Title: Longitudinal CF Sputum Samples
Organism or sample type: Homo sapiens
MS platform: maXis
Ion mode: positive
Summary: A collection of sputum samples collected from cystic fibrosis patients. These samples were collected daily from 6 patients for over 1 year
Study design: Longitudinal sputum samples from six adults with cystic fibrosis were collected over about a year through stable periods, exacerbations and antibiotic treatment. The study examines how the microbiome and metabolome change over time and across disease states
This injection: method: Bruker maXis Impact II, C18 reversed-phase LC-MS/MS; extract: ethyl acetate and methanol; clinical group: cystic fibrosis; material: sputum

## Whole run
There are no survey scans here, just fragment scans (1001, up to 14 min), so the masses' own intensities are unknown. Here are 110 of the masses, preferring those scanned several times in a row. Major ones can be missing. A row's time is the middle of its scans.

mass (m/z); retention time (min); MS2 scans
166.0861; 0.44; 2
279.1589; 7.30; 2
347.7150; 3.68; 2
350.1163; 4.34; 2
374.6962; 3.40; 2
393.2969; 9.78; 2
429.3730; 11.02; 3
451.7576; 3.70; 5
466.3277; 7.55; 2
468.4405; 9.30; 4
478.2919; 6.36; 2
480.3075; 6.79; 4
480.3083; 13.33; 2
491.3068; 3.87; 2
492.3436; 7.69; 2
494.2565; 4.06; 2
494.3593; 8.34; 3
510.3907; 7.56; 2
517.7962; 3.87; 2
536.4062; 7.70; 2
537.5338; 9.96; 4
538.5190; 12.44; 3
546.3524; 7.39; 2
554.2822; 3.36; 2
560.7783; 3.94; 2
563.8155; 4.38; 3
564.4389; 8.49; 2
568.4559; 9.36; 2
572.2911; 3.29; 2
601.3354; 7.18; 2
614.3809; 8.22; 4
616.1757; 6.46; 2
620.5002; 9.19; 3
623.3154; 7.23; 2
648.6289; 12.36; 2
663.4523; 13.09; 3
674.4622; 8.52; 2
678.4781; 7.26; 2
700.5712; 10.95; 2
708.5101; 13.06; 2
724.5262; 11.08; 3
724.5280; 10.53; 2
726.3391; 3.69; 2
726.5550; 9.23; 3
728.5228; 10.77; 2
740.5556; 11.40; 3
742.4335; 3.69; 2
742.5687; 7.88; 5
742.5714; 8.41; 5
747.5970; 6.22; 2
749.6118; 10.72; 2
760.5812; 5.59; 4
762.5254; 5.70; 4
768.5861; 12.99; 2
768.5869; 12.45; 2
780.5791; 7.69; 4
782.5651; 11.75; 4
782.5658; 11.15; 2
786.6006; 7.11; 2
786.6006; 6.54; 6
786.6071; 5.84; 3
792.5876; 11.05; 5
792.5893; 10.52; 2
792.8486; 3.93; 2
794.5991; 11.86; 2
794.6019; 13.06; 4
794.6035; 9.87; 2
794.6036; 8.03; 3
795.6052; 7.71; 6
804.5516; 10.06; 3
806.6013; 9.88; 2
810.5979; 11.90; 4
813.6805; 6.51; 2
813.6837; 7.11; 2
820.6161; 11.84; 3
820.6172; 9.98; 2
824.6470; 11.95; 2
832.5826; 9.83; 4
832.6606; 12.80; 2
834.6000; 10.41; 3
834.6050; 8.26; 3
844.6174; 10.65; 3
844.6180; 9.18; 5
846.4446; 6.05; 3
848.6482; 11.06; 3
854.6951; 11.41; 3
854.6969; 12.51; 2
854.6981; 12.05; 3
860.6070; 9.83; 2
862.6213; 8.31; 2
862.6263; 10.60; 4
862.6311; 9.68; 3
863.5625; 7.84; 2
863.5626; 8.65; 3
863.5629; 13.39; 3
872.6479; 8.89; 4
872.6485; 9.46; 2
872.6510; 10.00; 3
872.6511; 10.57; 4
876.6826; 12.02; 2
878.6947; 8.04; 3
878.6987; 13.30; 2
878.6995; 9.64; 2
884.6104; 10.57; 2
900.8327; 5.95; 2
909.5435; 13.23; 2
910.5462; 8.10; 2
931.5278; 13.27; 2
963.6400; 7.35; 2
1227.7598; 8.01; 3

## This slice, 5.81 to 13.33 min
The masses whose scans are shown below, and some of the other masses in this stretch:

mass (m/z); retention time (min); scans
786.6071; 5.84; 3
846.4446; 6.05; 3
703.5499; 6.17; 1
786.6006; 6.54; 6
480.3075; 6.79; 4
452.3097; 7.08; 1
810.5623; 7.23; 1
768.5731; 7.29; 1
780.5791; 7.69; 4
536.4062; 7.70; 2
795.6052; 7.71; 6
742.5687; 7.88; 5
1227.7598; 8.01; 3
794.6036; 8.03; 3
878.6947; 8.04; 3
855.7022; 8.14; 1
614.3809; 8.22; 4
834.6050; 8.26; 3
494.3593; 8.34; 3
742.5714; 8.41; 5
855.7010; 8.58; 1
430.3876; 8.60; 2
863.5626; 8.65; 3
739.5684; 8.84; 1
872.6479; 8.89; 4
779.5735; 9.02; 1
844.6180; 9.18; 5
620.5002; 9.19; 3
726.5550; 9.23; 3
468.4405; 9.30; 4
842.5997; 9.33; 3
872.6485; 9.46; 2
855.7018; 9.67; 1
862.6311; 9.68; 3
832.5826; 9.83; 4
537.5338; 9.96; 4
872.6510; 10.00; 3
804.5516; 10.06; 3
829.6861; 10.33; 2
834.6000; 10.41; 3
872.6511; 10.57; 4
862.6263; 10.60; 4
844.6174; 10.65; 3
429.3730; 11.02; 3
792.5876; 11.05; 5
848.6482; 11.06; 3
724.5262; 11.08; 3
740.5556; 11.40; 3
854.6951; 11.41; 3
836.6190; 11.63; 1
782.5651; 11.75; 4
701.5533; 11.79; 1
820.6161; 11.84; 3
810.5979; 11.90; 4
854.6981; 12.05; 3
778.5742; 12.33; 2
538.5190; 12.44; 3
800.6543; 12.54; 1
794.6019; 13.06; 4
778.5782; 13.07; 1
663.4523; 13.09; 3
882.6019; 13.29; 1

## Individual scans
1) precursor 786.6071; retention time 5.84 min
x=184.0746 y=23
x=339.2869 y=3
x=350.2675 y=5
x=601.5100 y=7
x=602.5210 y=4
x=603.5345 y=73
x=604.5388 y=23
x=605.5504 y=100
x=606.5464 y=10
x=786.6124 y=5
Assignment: Ion formula probably C44H85NO8P+. A better scan would help confirm this. Confidence 0.85.
Assigned peaks: 350.2675 C21H36NO3+; 603.5345 C39H71O4+; 605.5504 C39H73O4+; 606.5464 C38H72NO4+

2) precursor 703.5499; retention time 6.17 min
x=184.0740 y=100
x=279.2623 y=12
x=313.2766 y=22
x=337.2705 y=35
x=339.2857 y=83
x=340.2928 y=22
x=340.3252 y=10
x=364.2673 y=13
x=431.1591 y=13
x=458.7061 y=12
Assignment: Ion formula probably C39H77NO7P+. The selected precursor is its M+1 isotope peak. Confidence 0.76.

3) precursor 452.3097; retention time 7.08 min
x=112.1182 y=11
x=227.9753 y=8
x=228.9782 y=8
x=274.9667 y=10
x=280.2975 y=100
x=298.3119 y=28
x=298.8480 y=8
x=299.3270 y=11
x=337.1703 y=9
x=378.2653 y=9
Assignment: Tentatively the lipid LPE O-17:1 (C22H46NO6P, [M+H]+). Confidence 0.59.
Assigned peaks: 280.2975 C19H38N+; 298.3119 C19H40NO+

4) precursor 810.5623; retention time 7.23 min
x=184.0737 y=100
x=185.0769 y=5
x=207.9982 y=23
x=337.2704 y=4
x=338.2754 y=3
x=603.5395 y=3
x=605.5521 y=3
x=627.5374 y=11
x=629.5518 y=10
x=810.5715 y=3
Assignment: C45H81NO9P+; most likely C45H80NO9P as [M+H]+. No structure assigned. Confidence 0.74. Likely class: Glycerophospholipids.
Assigned peaks: 627.5374 C41H71O4+; 629.5518 C41H73O4+; 810.5715 C45H81NO9P+ precursor

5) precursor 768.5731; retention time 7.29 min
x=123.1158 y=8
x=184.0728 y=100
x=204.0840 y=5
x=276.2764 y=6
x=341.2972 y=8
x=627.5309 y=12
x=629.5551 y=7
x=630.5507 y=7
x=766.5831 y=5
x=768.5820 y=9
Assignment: Ion formula probably C40H83NO10P+. Confidence 0.58.
Assigned peaks: 123.1158 C9H15+; 768.5820 C40H83NO10P+ precursor

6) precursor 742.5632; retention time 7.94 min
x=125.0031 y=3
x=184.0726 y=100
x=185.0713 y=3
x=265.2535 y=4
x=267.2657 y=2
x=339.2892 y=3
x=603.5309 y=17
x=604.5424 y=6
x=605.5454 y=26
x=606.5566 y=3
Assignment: Ion formula probably C40H82NNaO7P+. Another ion of the same compound would help confirm this. Confidence 0.76.
Assigned peaks: 604.5424 C35H75NO4P+

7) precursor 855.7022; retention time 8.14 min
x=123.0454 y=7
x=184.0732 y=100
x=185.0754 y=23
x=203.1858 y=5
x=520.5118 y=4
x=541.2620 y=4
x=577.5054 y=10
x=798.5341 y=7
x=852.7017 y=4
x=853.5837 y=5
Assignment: Probably PC O-42:3, C50H96NO7P, as [M+H]+. The selected precursor is its M+1 isotope peak. Confidence 0.70.

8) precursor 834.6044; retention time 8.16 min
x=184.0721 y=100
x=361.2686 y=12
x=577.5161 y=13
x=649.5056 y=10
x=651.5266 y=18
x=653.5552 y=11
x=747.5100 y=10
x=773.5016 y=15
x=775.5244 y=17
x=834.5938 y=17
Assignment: C48H85NO8P+; most likely C48H84NO8P as [M+H]+. No structure assigned. Confidence 0.75. Likely class: Glycerophospholipids.
Assigned peaks: 577.5161 C37H69O4+; 653.5552 C43H73O4+; 775.5244 C45H76O8P+ (loss of C3H9N); 834.5938 C48H85NO8P+ precursor

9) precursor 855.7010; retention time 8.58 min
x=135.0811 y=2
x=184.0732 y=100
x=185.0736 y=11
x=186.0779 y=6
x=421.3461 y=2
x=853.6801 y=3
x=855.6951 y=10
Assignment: Tentatively the lipid PC O-42:3 (C50H96NO7P, [M+H]+). The selected precursor is its M+1 isotope peak. Confidence 0.59.

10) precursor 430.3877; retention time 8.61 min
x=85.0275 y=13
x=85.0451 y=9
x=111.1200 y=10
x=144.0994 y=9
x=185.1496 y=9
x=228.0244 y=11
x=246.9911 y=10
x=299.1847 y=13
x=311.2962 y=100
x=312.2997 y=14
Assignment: Ion formula probably C25H52NO4+. Confidence 0.61.
Assigned peaks: 85.0275 C4H5O2+; 311.2962 C20H39O2+

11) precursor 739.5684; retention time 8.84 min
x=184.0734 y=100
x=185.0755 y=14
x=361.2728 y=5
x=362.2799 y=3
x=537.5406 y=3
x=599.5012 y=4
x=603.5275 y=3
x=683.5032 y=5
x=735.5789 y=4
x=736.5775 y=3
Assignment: Ion formula probably C40H81N2NaO6P+. Confidence 0.65.
Assigned peaks: 683.5032 C36H73N2NaO6P+ (loss of C4H8)

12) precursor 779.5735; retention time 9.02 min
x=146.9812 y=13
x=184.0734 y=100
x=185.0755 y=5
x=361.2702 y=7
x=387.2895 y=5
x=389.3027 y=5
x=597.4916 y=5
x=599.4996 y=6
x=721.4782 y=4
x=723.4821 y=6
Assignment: Ion formula probably C45H81NO7P+.

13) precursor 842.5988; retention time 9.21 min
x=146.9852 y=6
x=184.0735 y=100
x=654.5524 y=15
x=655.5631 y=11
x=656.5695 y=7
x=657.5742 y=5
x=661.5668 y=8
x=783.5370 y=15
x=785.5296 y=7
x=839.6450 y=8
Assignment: Ion formula probably C48H86NNaO7P+. Another ion of the same compound would help confirm this. Confidence 0.68.
Assigned peaks: 146.9852 C4H4O4P+

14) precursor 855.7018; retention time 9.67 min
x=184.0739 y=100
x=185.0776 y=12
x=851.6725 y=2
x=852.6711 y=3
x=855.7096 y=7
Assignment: Tentatively the lipid PC O-42:3 (C50H96NO7P, [M+H]+). The selected precursor is its M+1 isotope peak. Confidence 0.66.

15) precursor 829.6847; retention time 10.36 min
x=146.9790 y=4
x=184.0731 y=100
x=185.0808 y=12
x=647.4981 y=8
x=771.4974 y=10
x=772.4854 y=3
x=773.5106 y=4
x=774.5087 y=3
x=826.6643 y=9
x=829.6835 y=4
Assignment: Tentatively the lipid PC O-40:2 (C48H94NO7P, [M+H]+). The selected precursor is its M+1 isotope peak. Confidence 0.68.

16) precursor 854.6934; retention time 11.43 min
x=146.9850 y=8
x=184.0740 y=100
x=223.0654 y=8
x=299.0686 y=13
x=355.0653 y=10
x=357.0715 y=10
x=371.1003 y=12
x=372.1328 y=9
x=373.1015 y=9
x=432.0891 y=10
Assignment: C50H97NO7P+; most likely C50H96NO7P as [M+H]+. No structure assigned. A better scan would help confirm this. Confidence 0.71.
Assigned peaks: 146.9850 C4H4O4P+

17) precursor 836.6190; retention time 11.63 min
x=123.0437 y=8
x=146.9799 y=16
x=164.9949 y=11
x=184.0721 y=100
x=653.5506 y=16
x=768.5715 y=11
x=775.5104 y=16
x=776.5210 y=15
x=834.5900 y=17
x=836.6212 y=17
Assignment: Tentatively the lipid PC 40:5 (C48H86NO8P, [M+H]+). Confidence 0.58.
Assigned peaks: 123.0437 C7H7O2+; 164.9949 C4H6O5P+; 836.6212 C48H87NO8P+ precursor

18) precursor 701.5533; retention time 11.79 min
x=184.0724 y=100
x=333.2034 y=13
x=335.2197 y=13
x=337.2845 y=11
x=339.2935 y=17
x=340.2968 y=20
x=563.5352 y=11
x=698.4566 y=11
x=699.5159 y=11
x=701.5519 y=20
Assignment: Tentatively the lipid SM 34:2;O2 (C39H77N2O6P, [M+H]+). A better scan would help confirm this. Confidence 0.60.

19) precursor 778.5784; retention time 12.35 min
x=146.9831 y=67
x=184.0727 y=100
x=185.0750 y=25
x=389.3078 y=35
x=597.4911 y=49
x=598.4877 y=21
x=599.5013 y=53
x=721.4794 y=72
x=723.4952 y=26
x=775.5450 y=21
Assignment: Ion formula probably C45H81NO7P+. Confidence 0.75. Likely class: Glycerophospholipids. A better scan would help confirm this.
Assigned peaks: 146.9831 C4H4O4P+; 597.4911 C39H65O4+; 599.5013 C39H67O4+

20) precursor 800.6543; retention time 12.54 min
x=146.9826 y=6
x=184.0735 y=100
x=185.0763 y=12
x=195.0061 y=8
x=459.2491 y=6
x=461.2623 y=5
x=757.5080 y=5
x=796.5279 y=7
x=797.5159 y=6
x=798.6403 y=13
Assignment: Probably PC O-38:2, C46H90NO7P, as [M+H]+. Confidence 0.75.
Assigned peaks: 461.2623 C23H42O7P+

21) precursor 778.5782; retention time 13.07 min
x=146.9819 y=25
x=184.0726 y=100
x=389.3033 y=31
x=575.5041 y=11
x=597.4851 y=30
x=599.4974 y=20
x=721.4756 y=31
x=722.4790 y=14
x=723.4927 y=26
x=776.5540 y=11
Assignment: Ion formula probably C45H81NO7P+. A better scan would help confirm this. Confidence 0.76.
Assigned peaks: 389.3033 C25H41O3+; 575.5041 C37H67O4+

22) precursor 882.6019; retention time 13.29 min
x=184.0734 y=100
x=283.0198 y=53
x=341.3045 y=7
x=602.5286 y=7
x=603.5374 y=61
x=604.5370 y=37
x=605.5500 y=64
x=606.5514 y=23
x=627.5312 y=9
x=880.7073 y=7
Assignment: Ion formula probably C45H89NO13P+. Another ion of the same compound would help confirm this. Confidence 0.71.
Assigned peaks: 283.0198 C8H12O9P+; 341.3045 C21H41O3+; 602.5286 C35H73NO4P+; 603.5374 C39H71O4+; 604.5370 C35H75NO4P+; 605.5500 C39H73O4+

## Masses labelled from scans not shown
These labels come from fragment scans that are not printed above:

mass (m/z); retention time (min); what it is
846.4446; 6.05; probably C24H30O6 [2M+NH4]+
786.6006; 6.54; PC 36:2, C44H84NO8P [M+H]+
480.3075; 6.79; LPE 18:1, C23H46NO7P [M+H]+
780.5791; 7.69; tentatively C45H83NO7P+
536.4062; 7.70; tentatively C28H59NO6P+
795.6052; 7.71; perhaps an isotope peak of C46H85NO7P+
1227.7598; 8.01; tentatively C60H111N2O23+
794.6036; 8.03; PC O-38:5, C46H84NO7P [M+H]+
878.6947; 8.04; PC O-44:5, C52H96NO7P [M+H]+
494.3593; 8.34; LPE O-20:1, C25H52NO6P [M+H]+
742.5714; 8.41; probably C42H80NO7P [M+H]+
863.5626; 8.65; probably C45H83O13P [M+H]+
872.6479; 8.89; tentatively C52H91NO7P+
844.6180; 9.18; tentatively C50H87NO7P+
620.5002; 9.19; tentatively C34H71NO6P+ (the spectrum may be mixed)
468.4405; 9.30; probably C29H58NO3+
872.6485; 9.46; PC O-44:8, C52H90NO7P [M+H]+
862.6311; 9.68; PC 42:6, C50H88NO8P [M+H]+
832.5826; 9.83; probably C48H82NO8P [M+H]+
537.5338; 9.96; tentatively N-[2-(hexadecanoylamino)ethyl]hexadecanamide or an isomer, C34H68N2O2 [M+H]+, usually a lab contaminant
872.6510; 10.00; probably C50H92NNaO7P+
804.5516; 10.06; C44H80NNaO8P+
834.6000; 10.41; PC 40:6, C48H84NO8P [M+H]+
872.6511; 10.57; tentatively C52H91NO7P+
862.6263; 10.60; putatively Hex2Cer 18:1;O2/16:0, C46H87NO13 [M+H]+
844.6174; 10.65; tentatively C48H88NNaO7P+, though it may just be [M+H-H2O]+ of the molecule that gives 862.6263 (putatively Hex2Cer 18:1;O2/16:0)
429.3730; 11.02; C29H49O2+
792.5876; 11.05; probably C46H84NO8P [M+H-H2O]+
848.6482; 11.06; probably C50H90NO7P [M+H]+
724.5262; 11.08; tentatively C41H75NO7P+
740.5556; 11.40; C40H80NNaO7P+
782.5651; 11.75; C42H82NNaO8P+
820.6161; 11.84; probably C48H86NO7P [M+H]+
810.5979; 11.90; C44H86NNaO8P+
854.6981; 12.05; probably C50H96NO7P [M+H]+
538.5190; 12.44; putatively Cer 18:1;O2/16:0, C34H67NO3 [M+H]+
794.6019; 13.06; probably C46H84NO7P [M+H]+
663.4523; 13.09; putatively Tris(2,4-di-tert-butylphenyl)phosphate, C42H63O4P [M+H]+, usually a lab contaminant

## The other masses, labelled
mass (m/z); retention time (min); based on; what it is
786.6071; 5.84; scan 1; tentatively C44H85NO8P+
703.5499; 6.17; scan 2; perhaps an isotope peak of C39H77NO7P+
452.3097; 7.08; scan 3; tentatively LPE O-17:1, C22H46NO6P [M+H]+
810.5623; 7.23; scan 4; probably C45H80NO9P [M+H]+
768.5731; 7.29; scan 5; tentatively C40H83NO10P+
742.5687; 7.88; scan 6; tentatively C40H82NNaO7P+
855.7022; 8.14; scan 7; perhaps an isotope peak of C50H97NO7P+
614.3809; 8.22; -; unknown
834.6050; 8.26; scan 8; probably C48H84NO8P [M+H]+
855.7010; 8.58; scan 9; perhaps an isotope peak of C50H97NO7P+
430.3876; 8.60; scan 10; tentatively C25H52NO4+
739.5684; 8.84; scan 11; tentatively C40H81N2NaO6P+
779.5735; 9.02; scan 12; perhaps an isotope peak of C45H81NO7P+
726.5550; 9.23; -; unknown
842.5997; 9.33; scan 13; tentatively C48H86NNaO7P+
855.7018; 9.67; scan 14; perhaps an isotope peak of C50H97NO7P+
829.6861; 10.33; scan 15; perhaps an isotope peak of C48H95NO7P+
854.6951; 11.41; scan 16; probably C50H96NO7P [M+H]+
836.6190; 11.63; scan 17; tentatively PC 40:5, C48H86NO8P [M+H]+
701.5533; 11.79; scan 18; tentatively SM 34:2;O2, C39H77N2O6P [M+H]+
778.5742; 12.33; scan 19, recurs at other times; tentatively C45H81NO7P+ (perhaps background, or a peak's tail)
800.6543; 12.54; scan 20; likely PC O-38:2, C46H90NO7P [M+H]+
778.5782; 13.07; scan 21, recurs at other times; tentatively C45H81NO7P+ (perhaps background, or a peak's tail)
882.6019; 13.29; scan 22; tentatively C45H89NO13P+